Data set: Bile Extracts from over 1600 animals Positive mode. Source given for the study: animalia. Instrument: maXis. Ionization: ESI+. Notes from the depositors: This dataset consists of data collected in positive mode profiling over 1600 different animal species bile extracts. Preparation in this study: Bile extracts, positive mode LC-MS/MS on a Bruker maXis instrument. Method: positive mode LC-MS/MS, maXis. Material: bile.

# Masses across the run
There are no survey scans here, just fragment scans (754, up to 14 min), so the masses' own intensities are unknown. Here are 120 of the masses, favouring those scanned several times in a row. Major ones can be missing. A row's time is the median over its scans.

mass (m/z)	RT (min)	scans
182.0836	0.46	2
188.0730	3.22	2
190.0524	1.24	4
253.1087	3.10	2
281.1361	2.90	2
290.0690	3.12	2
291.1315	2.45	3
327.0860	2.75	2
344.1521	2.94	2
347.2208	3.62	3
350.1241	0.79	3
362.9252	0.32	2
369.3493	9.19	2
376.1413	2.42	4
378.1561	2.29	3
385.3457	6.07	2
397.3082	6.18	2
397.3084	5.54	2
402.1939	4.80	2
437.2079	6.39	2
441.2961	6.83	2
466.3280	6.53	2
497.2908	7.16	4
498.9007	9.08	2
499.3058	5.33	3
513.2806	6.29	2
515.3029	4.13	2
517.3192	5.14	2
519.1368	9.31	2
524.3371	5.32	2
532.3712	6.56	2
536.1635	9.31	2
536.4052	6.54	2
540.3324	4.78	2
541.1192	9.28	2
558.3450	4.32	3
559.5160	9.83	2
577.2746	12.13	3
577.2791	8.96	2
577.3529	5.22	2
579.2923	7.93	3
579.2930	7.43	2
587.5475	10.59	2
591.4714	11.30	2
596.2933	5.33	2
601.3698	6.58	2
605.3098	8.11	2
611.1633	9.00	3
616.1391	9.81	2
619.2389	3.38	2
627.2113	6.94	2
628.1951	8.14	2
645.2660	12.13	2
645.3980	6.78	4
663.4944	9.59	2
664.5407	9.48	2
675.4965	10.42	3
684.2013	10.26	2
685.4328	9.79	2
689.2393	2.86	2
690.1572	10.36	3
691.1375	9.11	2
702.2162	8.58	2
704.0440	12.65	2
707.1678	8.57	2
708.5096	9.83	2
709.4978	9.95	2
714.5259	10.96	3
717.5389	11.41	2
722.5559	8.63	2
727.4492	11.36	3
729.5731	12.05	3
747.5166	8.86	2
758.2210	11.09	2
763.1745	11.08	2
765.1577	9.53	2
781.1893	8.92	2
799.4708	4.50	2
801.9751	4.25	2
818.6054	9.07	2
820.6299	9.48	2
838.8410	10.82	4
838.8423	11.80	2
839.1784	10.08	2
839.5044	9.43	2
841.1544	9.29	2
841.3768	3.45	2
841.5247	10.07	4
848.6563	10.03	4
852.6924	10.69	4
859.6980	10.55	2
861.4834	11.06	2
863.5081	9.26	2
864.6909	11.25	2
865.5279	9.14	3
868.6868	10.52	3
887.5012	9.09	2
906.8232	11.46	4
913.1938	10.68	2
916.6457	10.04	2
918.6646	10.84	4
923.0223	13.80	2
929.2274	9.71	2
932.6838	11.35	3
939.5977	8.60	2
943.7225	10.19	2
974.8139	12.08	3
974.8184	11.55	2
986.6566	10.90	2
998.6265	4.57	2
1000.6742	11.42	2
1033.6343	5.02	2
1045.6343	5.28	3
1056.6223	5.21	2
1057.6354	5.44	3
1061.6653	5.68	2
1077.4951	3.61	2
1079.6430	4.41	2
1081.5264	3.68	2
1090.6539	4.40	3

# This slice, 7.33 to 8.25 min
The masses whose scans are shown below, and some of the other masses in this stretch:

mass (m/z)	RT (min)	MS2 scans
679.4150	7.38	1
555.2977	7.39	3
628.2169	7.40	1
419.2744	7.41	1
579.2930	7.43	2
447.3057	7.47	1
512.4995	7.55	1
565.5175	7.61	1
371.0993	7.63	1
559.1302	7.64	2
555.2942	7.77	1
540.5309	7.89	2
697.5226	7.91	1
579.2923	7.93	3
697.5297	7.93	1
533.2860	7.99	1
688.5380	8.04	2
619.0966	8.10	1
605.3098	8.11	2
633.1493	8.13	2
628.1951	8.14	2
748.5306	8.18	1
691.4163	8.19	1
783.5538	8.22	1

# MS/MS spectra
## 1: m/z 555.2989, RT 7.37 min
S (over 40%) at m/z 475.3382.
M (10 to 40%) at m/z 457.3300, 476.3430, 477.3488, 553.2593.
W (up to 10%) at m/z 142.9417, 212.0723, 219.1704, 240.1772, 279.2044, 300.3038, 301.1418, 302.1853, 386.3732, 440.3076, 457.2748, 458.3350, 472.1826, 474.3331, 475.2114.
Ion C27H48NaO8S+, likely [M+Na]+ of C27H48O8S; structure open. (p = 0.95).
Assigned peaks: 475.3382 C27H48NaO5+ (SO3 lost); 457.3300 C27H46NaO4+ (H2O4S lost); 142.9417 C2NaO4S+

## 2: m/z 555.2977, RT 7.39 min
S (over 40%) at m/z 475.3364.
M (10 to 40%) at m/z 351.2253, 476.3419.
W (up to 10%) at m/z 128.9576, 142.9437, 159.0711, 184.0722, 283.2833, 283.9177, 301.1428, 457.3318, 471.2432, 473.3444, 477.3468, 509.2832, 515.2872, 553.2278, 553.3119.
Ion formula probably C27H48NaO8S+. A better scan would help confirm this. (p = 0.74).
Assigned peaks: 475.3364 C27H48NaO5+ (SO3 lost); 457.3318 C27H46NaO4+ (H2O4S lost)

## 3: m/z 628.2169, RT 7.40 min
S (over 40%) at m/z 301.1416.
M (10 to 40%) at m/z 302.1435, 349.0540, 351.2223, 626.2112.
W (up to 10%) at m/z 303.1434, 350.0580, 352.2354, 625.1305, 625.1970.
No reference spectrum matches. Tentative formulas, best first: C28H38NO15+, score 0.08.

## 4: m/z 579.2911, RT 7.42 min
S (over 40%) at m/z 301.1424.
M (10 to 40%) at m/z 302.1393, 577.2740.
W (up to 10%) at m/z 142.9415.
Ion formula probably C32H44NaO8+. A better scan would help confirm this. (p = 0.89)

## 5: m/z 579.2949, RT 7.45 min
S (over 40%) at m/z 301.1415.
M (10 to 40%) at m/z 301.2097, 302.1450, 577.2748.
Ion formula C32H44NaO8+; adduct and structure open. (p = 0.91)

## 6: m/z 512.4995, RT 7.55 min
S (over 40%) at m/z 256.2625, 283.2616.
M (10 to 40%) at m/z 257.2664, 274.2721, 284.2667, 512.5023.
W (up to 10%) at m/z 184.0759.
Ion formula C32H66NO3+; adduct and structure open. (p = 0.94).
Assigned peaks: 512.5023 C32H66NO3+ (precursor); 283.2616 C18H35O2+; 274.2721 C16H36NO2+; 256.2625 C16H34NO+

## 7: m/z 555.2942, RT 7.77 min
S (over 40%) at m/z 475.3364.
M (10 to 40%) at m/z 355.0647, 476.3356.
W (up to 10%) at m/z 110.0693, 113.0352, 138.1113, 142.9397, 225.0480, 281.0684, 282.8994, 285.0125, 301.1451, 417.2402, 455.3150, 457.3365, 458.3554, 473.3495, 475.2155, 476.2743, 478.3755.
Ion formula probably C32H43O8+. This ion alone may not settle the call. Some main peaks are unassigned, so the spectrum may be mixed.

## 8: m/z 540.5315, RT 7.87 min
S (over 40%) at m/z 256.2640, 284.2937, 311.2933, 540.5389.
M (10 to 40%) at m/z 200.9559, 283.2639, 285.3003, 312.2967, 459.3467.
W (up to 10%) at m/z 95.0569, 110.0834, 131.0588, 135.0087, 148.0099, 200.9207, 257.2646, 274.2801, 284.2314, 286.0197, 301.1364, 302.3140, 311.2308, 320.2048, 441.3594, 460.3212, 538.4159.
Ion formula C34H70NO3+; adduct and structure open. (p = 0.99).
Assigned peaks: 540.5389 C34H70NO3+ (precursor); 311.2933 C20H39O2+; 284.2937 C18H38NO+; 283.2639 C18H35O2+; 256.2640 C16H34NO+

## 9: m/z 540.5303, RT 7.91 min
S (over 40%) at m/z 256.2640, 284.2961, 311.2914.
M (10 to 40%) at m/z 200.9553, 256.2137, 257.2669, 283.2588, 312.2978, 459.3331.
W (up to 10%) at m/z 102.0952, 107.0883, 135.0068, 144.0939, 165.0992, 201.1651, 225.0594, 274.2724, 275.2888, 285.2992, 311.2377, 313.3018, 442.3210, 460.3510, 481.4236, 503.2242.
Ion formula probably C34H70NO3+. A better scan would help confirm this. (p = 0.76).
Assigned peaks: 311.2914 C20H39O2+; 284.2961 C18H38NO+; 274.2724 C16H36NO2+; 256.2640 C16H34NO+

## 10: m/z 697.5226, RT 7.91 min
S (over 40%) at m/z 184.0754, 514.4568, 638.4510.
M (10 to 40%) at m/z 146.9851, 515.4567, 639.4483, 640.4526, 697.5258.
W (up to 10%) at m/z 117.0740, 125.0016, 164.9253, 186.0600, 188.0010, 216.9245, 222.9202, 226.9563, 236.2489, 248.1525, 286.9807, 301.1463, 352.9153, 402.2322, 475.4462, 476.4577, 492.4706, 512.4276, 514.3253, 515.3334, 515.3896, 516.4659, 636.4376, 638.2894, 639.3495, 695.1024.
Ion C37H75N2NaO6P+, likely [M+Na]+ of C37H75N2O6P; structure open. (p = 0.95).
Assigned peaks: 697.5258 C37H75N2NaO6P+ (precursor); 639.4483 C33H65N2NaO6P+ (C4H10 lost); 638.4510 C34H66NNaO6P+ (C3H9N lost); 514.3253 C25H50NNaO6P+ (C12H25N lost); 184.0754 C12H10NO+; 146.9851 C4H4O4P+

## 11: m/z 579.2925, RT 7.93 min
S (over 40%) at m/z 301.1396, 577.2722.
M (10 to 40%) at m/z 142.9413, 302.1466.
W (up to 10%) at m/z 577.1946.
Ion formula probably C32H44NaO8+. A better scan would help confirm this. (p = 0.88).
Assigned peaks: 301.1396 C16H22NaO4+

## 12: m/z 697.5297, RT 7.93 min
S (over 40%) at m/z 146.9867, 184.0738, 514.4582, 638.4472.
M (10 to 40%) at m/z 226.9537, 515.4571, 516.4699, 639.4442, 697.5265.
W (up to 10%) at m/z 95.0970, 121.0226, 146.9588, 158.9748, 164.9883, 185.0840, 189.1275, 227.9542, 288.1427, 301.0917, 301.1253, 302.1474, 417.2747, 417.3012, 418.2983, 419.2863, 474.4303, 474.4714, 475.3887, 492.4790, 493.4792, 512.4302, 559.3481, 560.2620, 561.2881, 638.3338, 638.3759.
Ion formula C37H75N2NaO6P+; adduct and structure open. (p = 0.98).
Assigned peaks: 697.5265 C37H75N2NaO6P+ (precursor); 639.4442 C33H65N2NaO6P+ (C4H10 lost); 638.4472 C34H66NNaO6P+ (C3H9N lost); 302.1474 C12H26NNaO4P+; 189.1275 C13H17O+; 146.9588 C2N2O4P+

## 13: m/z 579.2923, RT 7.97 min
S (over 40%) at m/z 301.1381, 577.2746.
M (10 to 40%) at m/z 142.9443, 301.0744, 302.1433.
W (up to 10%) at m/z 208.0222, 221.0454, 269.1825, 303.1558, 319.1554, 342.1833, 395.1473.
Ion formula probably C32H44NaO8+. A better scan would help confirm this.

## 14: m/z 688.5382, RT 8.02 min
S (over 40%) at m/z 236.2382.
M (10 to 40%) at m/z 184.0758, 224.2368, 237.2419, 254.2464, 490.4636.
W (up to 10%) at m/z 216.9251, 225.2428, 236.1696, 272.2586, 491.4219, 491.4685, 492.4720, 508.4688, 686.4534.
Tentatively the lipid HexCer 32:1;O3 (C38H73NO9, [M+H]+). (p = 0.65).
Assigned peaks: 508.4688 C32H62NO3+ (C6H12O6 lost); 492.4720 C32H62NO2+ (C6H12O7 lost); 490.4636 C32H60NO2+ (C6H14O7 lost); 272.2586 C16H34NO2+; 254.2464 C16H32NO+; 236.2382 C16H30N+; 224.2368 C15H30N+; 184.0758 C12H10NO+

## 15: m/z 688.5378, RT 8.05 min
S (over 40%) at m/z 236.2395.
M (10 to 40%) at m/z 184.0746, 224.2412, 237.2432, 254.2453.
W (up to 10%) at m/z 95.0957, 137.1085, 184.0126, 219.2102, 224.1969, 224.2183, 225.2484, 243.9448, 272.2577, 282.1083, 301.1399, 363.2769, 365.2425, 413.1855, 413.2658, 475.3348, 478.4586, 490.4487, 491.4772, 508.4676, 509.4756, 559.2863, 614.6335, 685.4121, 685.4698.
Ion formula C38H74NO9+; adduct and structure open.

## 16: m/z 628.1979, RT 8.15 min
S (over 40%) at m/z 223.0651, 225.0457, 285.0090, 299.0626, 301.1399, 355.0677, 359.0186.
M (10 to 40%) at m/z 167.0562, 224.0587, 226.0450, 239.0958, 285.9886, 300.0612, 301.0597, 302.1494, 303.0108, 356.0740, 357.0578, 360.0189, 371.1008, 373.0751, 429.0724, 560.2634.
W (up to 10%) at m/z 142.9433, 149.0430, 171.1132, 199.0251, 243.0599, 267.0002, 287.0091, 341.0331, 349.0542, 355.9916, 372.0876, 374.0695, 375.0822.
Reads as siloxane background ion. (p = 0.95)

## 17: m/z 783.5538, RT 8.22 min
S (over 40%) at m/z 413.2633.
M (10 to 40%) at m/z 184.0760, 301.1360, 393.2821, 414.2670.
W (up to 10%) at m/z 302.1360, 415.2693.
Ion formula probably C44H80O9P+. This ion alone may not settle the call. (p = 0.65)

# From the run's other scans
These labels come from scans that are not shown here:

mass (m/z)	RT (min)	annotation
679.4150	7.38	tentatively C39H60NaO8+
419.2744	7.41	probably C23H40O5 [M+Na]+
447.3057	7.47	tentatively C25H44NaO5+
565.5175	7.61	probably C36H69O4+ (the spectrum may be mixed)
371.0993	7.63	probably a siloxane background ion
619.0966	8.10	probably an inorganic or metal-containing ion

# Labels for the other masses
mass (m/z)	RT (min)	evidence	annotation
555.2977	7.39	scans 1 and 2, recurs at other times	probably C27H48O8S [M+Na]+ (perhaps background, or a peak's tail)
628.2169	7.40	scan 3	unlabelled
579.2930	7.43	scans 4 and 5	tentatively C32H44NaO8+
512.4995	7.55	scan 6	C32H66NO3+
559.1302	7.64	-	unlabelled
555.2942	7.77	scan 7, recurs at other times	tentatively C32H43O8+ (the spectrum may be mixed) (perhaps background, or a peak's tail)
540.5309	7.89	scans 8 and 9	C34H70NO3+
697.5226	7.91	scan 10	probably C37H75N2O6P [M+Na]+
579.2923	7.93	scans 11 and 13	tentatively C32H44NaO8+
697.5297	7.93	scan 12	C37H75N2NaO6P+
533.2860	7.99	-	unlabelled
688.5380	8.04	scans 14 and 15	tentatively HexCer 32:1;O3, C38H73NO9 [M+H]+
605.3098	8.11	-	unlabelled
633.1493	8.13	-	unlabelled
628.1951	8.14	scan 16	probably a siloxane background ion
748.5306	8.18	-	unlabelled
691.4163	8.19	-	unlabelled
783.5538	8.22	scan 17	tentatively C44H80O9P+